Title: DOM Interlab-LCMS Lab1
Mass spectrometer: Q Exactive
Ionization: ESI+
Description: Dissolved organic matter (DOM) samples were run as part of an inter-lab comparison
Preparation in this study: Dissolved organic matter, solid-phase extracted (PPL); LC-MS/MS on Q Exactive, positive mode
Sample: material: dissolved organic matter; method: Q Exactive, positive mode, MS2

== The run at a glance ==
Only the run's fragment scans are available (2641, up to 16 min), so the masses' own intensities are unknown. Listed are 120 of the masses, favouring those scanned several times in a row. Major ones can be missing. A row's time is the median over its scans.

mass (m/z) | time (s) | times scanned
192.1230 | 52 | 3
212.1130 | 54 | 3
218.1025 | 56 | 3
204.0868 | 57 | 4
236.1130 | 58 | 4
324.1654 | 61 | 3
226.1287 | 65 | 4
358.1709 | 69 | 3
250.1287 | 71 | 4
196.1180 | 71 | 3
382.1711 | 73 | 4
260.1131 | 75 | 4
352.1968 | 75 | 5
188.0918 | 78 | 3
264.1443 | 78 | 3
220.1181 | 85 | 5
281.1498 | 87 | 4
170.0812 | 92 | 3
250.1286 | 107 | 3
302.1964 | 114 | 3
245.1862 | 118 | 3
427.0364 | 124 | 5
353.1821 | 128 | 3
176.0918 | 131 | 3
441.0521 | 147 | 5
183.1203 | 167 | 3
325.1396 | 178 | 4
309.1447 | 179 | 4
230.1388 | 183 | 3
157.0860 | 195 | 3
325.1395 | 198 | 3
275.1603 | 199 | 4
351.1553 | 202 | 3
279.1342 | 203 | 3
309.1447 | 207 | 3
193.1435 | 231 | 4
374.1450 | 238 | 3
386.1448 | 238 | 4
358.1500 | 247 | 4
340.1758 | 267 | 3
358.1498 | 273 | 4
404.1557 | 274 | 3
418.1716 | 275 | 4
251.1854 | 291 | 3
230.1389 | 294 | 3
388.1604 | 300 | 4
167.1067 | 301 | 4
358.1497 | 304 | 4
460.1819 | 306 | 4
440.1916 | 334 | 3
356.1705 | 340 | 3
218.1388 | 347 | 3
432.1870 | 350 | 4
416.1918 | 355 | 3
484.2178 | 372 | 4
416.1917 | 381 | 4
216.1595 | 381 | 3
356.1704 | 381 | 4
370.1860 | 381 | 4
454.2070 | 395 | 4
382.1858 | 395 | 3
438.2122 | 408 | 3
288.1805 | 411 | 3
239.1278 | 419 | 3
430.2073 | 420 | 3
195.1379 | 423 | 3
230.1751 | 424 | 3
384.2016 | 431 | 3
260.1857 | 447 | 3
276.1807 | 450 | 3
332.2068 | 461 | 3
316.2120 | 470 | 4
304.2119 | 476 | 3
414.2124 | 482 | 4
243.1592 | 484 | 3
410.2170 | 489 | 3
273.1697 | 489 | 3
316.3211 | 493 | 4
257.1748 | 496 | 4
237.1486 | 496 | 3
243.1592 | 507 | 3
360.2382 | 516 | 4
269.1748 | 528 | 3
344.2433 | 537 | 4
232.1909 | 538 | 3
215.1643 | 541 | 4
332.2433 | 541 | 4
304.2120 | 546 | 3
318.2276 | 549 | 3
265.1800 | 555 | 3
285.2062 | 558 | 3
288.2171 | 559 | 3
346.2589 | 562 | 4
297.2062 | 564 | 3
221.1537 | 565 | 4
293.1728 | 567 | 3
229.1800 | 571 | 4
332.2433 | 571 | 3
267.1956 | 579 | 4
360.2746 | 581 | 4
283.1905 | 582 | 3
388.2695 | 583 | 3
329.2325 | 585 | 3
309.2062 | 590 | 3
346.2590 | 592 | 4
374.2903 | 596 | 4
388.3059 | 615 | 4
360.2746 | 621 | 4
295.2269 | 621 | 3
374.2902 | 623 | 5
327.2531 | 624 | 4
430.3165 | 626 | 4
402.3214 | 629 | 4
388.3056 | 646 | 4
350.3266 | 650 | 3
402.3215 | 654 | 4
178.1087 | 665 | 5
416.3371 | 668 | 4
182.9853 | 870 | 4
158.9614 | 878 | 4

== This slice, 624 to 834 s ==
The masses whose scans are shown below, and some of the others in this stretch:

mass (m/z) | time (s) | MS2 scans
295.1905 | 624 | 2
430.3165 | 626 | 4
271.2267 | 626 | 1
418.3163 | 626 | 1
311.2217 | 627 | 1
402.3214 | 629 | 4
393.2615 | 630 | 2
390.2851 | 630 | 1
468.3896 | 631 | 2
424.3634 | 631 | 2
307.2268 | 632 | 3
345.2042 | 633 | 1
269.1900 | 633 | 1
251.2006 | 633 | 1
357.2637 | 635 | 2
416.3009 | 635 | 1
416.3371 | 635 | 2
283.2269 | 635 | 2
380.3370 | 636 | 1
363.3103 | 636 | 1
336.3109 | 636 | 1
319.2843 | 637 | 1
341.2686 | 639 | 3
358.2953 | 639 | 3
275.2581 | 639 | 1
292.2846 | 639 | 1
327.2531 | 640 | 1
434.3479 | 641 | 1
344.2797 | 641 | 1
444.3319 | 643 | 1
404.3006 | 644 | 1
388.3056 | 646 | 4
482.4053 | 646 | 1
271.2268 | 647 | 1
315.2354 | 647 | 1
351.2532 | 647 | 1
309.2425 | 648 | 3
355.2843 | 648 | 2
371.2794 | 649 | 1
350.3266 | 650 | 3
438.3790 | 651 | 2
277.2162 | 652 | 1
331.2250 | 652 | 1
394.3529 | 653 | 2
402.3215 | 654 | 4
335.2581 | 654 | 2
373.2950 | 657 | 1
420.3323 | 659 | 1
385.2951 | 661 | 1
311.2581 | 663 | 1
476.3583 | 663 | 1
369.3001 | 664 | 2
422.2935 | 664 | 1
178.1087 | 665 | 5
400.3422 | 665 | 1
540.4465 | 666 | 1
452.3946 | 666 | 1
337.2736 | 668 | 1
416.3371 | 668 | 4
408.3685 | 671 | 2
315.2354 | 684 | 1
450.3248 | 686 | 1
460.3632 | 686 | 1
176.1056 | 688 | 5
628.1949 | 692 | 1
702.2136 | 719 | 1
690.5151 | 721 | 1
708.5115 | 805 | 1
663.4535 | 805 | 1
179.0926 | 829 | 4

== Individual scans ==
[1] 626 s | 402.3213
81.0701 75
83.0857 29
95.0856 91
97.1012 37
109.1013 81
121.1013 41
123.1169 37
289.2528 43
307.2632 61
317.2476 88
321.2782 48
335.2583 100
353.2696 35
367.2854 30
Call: Ion C22H44NO5+, likely [M+NH4]+ of C22H40O5; structure open. Confidence 0.99.

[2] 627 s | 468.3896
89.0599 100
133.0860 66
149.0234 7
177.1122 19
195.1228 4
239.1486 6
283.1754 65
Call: Ion C24H54NO7+, likely [M+NH4]+ of C24H50O7; structure open. Confidence 0.83. Likely class: Organooxygen compounds.
Chance of each structure for C24H50O7 [M+NH4]+:
- Hexaethylene glycol monododecyl ether, CCCCCCCCCCCCOCCOCCOCCOCCOCCOCCO: 38%
- CCCCCCCCCCC(C)OCCOCCOCCOCCOCCOCCO (in silico): 5%
- something else: 57%

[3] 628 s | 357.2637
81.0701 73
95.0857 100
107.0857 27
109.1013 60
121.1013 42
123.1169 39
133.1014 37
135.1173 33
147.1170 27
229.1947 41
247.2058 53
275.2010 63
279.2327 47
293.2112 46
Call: Assigned ions: 275.2010 C18H27O2+, 95.0857 C7H11+, 81.0701 C6H9+. Ion C20H37O5+, likely [M+H]+ of C20H36O5; structure open. Confidence 0.93.

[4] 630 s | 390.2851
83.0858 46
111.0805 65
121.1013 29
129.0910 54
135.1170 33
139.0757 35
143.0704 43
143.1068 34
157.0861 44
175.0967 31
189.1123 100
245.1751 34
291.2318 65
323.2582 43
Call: Assigned ions: 291.2318 C19H31O2+, 189.1123 C9H17O4+, 129.0910 C7H13O2+, 111.0805 C7H11O+. Ion C20H40NO6+, likely [M+NH4]+ of C20H36O6; structure open. Confidence 0.83.

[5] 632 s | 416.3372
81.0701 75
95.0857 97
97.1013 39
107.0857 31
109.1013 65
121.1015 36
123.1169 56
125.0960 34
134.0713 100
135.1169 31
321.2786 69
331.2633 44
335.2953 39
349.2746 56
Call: Fragments: 321.2786 C21H37O2+, 95.0857 C7H11+, 81.0701 C6H9+. Ion C23H46NO5+, likely [M+NH4]+ of C23H42O5; structure open. Confidence 0.94.

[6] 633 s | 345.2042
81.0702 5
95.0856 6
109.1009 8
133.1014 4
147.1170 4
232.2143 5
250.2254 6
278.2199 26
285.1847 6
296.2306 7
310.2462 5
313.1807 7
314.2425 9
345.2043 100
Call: Tentative composition C19H30NaO4+. Another ion of the same compound would help confirm this.

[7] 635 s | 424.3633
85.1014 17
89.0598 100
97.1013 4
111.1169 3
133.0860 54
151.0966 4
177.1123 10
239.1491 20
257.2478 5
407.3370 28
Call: Likely Laureth-5, CCCCCCCCCCCCOCCOCCOCCOCCOCCO or a close isomer (C22H46O6, [M+NH4]+). Confidence 0.82. Likely class: Organooxygen compounds.

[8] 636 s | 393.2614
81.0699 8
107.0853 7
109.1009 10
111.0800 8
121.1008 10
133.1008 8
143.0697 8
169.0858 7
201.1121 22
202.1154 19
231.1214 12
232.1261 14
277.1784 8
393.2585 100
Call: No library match. No confident formula. Fragments with one fitting formula: 133.1008 C10H13+, 121.1008 C9H13+, 109.1009 C8H13+, 107.0853 C8H11+, 81.0699 C6H9+.

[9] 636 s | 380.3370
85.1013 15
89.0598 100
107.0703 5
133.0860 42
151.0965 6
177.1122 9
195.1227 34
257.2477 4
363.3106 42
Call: Likely 3,6,9,12-Tetraoxatetracosan-1-ol, CCCCCCCCCCCCOCCOCCOCCOCCO or a close isomer (C20H42O5, [M+NH4]+). Confidence 0.83. Likely class: Organooxygen compounds.

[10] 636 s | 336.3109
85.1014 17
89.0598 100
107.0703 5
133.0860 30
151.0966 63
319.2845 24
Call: Likely Triethylene Glycol Monododecyl Ether, CCCCCCCCCCCCOCCOCCOCCO or a close isomer (C18H38O4, [M+NH4]+). Confidence 0.72. Likely class: Organooxygen compounds.

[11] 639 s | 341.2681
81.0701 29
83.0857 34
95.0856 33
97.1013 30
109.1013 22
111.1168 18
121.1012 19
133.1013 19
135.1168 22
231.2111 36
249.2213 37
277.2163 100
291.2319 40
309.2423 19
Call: Assigned ions: 291.2319 C19H31O2+, 277.2163 C18H29O2+, 249.2213 C17H29O+. Ion C20H37O4+, likely [M+H]+ of C20H36O4; structure open. Confidence 0.87. Likely class: Fatty Acyls.
Chance of each structure for C20H36O4 [M+H]+:
- dimethyl (E)-octadec-9-enedioate, COC(=O)CCCCCCCC=CCCCCCCCC(=O)OC: 29%
- something else: 71%

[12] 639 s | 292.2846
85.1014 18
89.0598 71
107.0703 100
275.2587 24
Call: Tentatively 2-(2-dodecoxyethoxy)ethanol, CCCCCCCCCCCCOCCOCCO or a related isomer (C16H34O3, [M+NH4]+). Confidence 0.54. Likely class: Organooxygen compounds.

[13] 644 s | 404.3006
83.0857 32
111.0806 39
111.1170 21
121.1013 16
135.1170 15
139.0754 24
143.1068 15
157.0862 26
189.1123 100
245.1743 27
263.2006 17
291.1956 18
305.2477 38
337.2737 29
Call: Ion C21H42NO6+, likely [M+NH4]+ of C21H38O6; structure open. Confidence 0.88.

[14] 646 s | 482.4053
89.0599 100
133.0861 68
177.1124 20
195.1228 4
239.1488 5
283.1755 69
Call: Fragment formulas: 283.1755 C12H27O7+, 239.1488 C10H23O6+, 195.1228 C8H19O5+. Ion C25H56NO7+, likely [M+NH4]+ of C25H52O7; structure open. Confidence 0.89. Likely class: Organooxygen compounds.
Chance of each structure for C25H52O7 [M+NH4]+:
- CCCCCCCCCCCCCOCCOCCOCCOCCOCCOCCO: 27%
- CCCCCCCCCCCC(C)OCCOCCOCCOCCOCCOCCO (in silico): 8%
- something else: 65%

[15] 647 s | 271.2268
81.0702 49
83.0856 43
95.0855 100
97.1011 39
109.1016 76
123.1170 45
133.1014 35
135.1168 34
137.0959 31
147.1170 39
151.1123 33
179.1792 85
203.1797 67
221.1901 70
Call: A weak lead: FA 15:1;O methyl ester, C16H30O3, [M+H]+. Confidence 0.54.

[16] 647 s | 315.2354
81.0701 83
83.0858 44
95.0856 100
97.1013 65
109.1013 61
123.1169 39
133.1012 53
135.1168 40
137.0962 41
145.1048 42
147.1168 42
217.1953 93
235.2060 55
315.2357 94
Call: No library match. Ranked ion formulas (unconfirmed): C18H35O2S+ 0.89. Fragments with one fitting formula: 109.1013 C8H13+, 97.1013 C7H13+, 95.0856 C7H11+, 83.0858 C6H11+, 81.0701 C6H9+.

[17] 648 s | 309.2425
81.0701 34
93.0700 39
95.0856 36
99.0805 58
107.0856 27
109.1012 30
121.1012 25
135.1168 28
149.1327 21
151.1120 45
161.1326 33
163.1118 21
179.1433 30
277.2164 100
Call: Peaks explained: 277.2164 C18H29O2+, 151.1120 C10H15O+, 99.0805 C6H11O+, 95.0856 C7H11+, 93.0700 C7H9+, 81.0701 C6H9+. Probably FA 18:3;O methyl ester, C19H32O3, as [M+H]+. Confidence 0.73.

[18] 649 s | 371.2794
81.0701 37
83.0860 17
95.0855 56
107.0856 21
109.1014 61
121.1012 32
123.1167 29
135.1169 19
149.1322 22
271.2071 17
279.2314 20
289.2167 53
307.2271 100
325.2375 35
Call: Assigned ions: 307.2271 C19H31O3+, 109.1014 C8H13+. Ion C21H39O5+, likely [M+H]+ of C21H38O5; structure open. Confidence 0.76.

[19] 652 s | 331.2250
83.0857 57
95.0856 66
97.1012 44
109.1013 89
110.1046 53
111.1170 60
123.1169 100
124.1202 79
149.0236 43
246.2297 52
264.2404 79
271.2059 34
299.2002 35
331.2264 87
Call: Appears at about the same time as scan 17, and the two masses fit one molecule, C19H32O3, as [M+H]+ there and [M+Na]+ here. Going by this scan only: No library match. No confident formula. Mass differences fit CH4O to 299.2002. Fragments with one fitting formula: 123.1169 C9H15+, 111.1170 C8H15+, 109.1013 C8H13+, 95.0856 C7H11+, 83.0857 C6H11+.

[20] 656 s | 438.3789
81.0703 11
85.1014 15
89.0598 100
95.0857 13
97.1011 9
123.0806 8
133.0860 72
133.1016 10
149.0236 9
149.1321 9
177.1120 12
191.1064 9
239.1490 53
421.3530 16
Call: Fragment formulas: 421.3530 C23H49O6+, 239.1490 C10H23O6+, 95.0857 C7H11+, 85.1014 C6H13+. Ion C23H52NO6+, likely [M+NH4]+ of C23H48O6; structure open. Confidence 0.80. Likely class: Organooxygen compounds.
Chance of each structure for C23H48O6 [M+NH4]+:
- 2-[2-[2-[2-(2-tridecoxyethoxy)ethoxy]ethoxy]ethoxy]ethanol, CCCCCCCCCCCCCOCCOCCOCCOCCOCCO: 32%
- something else: 68%

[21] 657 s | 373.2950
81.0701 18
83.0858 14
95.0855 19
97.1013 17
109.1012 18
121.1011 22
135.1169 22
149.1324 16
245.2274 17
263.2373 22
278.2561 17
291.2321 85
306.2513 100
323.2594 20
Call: Assigned ions: 291.2321 C19H31O2+, 263.2373 C18H31O+, 135.1169 C10H15+, 121.1011 C9H13+. Ion C21H41O5+, likely [M+H]+ of C21H40O5; structure open. Confidence 0.96. Likely class: Fatty Acyls.

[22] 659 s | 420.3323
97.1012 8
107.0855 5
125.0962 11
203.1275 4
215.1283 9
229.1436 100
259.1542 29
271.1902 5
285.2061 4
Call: Tentatively Bis(2-butoxyethyl) decanedioate, CCCCOCCOC(=O)CCCCCCCCC(=O)OCCOCCCC or a related isomer (C22H42O6, [M+NH4]+). Confidence 0.61. Likely class: Fatty Acyls.

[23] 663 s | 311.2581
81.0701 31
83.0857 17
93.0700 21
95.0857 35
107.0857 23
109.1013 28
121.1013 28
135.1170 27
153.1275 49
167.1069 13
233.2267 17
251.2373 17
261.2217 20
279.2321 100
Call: Probably FA 18:2;O methyl ester, C19H34O3, as [M+H]+. Confidence 0.79.

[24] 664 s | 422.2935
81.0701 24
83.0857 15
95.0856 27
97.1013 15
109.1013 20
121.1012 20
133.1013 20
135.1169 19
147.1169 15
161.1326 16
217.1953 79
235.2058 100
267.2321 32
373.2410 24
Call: Ion C21H44NO5S+, likely [M+NH4]+ of C21H40O5S; structure open. Confidence 0.85.

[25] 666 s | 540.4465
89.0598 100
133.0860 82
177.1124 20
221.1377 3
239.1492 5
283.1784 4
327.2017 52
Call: Tentatively CCCCCCCCCCCCCCOCCOCCOCCOCCOCCOCCOCCO or a related isomer (C28H58O8, [M+NH4]+). Confidence 0.60. Likely class: Organooxygen compounds.

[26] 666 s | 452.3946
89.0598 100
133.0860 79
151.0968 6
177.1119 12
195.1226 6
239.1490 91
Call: Likely CCCCCCCCCCCCCCOCCOCCOCCOCCOCCO or a close isomer (C24H50O6, [M+NH4]+). Confidence 0.75. Likely class: Organooxygen compounds.

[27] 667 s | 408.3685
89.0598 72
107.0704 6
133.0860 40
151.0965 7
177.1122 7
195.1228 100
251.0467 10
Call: Fragment formulas: 195.1228 C8H19O5+, 151.0965 C6H15O4+, 107.0704 C4H11O3+. Tentatively 2-[2-[2-(2-tetradecoxyethoxy)ethoxy]ethoxy]ethanol, CCCCCCCCCCCCCCOCCOCCOCCOCCO or a related isomer (C22H46O5, [M+NH4]+). Confidence 0.64. Likely class: Organooxygen compounds.

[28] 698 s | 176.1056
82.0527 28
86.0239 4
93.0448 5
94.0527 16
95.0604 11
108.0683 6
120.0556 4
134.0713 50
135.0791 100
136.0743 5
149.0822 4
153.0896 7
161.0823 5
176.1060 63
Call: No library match. No confident formula. Fragments with one fitting formula: 161.0823 C8H9N4+, 134.0713 C7H8N3+.

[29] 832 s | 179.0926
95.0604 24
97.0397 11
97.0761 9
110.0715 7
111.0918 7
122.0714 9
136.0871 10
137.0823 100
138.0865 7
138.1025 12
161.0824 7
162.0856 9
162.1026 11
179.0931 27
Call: Peaks explained: 137.0823 C6H9N4+, 97.0397 C4H5N2O+, 95.0604 C5H7N2+. Ion C8H11N4O+, likely [M+H]+ of C8H10N4O; structure open. Confidence 0.81.

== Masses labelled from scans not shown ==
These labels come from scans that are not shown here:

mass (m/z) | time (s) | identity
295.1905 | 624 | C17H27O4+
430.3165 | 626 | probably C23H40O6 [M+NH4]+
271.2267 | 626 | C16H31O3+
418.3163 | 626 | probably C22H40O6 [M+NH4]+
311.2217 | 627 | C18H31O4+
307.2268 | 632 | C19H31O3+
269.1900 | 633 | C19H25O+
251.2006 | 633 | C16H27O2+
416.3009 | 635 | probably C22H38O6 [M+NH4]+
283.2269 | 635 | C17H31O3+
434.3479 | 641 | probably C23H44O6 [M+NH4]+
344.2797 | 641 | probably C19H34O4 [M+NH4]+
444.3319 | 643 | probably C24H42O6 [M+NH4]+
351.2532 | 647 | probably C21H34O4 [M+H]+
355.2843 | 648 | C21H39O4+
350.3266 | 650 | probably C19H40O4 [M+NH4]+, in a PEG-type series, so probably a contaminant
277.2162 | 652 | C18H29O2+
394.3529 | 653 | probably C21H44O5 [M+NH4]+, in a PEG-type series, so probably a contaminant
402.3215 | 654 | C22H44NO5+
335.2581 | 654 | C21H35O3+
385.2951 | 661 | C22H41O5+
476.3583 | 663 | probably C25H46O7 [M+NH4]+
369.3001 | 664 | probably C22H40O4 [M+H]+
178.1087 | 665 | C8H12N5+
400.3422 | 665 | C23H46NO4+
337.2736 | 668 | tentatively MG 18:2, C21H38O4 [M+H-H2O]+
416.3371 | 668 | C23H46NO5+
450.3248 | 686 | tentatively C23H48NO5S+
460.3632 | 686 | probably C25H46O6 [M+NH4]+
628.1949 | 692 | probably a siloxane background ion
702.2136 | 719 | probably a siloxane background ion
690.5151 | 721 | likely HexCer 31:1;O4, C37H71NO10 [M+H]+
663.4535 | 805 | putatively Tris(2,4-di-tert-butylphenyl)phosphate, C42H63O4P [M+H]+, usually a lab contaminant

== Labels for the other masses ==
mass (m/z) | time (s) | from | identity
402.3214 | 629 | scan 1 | probably C22H40O5 [M+NH4]+
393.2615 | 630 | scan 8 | unknown
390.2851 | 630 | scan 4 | probably C20H36O6 [M+NH4]+
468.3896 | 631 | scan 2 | probably C24H50O7 [M+NH4]+, in a PEG-type series, so probably a contaminant
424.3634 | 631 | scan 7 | likely Laureth-5 or an isomer, C22H46O6 [M+NH4]+, usually a lab contaminant
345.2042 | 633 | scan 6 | tentatively C19H30NaO4+
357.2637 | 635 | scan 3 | probably C20H36O5 [M+H]+
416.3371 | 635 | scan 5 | probably C23H42O5 [M+NH4]+
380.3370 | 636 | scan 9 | likely 3,6,9,12-Tetraoxatetracosan-1-ol or an isomer, C20H42O5 [M+NH4]+, usually a lab contaminant
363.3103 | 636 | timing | probably [M+H]+ of the molecule that gives 380.3370 (likely 3,6,9,12-Tetraoxatetracosan-1-ol or an isomer), usually a lab contaminant
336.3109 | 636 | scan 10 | likely Triethylene Glycol Monododecyl Ether or an isomer, C18H38O4 [M+NH4]+, usually a lab contaminant
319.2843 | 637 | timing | probably [M+H]+ of the molecule that gives 336.3109 (likely Triethylene Glycol Monododecyl Ether or an isomer), usually a lab contaminant
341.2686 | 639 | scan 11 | probably C20H36O4 [M+H]+
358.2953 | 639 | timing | probably [M+NH4]+ of the molecule that gives 341.2686 (C20H36O4)
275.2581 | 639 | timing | probably [M+H]+ of the molecule that gives 292.2846 (tentatively 2-(2-dodecoxyethoxy)ethanol or an isomer), usually a lab contaminant
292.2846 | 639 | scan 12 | tentatively 2-(2-dodecoxyethoxy)ethanol or an isomer, C16H34O3 [M+NH4]+, usually a lab contaminant
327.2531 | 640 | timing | probably [M+H]+ of the molecule that gives 344.2797 (C19H34O4)
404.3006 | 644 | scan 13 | probably C21H38O6 [M+NH4]+
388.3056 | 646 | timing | probably [M+NH4]+ of the molecule that gives 371.2794 (C21H38O5)
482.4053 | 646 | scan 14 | probably C25H52O7 [M+NH4]+, in a PEG-type series, so probably a contaminant
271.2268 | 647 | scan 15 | tentatively FA 15:1;O methyl ester, C16H30O3 [M+H]+
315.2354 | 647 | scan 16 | unknown
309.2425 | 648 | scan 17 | likely FA 18:3;O methyl ester, C19H32O3 [M+H]+
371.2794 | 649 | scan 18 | probably C21H38O5 [M+H]+
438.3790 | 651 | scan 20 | probably C23H48O6 [M+NH4]+, in a PEG-type series, so probably a contaminant
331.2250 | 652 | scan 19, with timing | probably [M+Na]+ of the molecule that gives 309.2425 (likely FA 18:3;O methyl ester)
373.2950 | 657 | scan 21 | probably C21H40O5 [M+H]+
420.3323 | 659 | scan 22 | tentatively Bis(2-butoxyethyl) decanedioate or an isomer, C22H42O6 [M+NH4]+, usually a lab contaminant
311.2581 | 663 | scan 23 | likely FA 18:2;O methyl ester, C19H34O3 [M+H]+
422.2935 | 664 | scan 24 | probably C21H40O5S [M+NH4]+
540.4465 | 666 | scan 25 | tentatively CCCCCCCCCCCCCCOCCOCCOCCOCCOCCOCCOCCO or an isomer, C28H58O8 [M+NH4]+, usually a lab contaminant
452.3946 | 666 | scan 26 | likely CCCCCCCCCCCCCCOCCOCCOCCOCCOCCO or an isomer, C24H50O6 [M+NH4]+, usually a lab contaminant
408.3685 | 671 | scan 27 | tentatively 2-[2-[2-(2-tetradecoxyethoxy)ethoxy]ethoxy]ethanol or an isomer, C22H46O5 [M+NH4]+, usually a lab contaminant
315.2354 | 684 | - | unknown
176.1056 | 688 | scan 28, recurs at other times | unknown (perhaps background, or a peak's tail)
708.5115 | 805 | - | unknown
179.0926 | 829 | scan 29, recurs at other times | probably C8H10N4O [M+H]+ (perhaps background, or a peak's tail)

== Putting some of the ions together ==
- At 636 s, 2 masses probably come from one molecule, likely 3,6,9,12-Tetraoxatetracosan-1-ol or an isomer (C20H42O5), usually a lab contaminant: 380.3370 [M+NH4]+ and 363.3103 [M+H]+.
- At 636 s, 2 masses probably come from one molecule, likely Triethylene Glycol Monododecyl Ether or an isomer (C18H38O4), usually a lab contaminant: 336.3109 [M+NH4]+ and 319.2843 [M+H]+.
- At 639 s, 2 masses probably come from one molecule, C20H36O4: 341.2686 [M+H]+ and 358.2953 [M+NH4]+.
- At 639 s, 2 masses probably come from one molecule, tentatively 2-(2-dodecoxyethoxy)ethanol or an isomer (C16H34O3), usually a lab contaminant: 292.2846 [M+NH4]+ and 275.2581 [M+H]+.
- At 641 s, 2 masses probably come from one molecule, C19H34O4: 344.2797 [M+NH4]+ and 327.2531 [M+H]+.
- At 648 s, 2 masses probably come from one molecule, likely FA 18:3;O methyl ester (C19H32O3): 309.2425 [M+H]+ and 331.2250 [M+Na]+.
- At 649 s, 2 masses probably come from one molecule, C21H38O5: 371.2794 [M+H]+ and 388.3056 [M+NH4]+.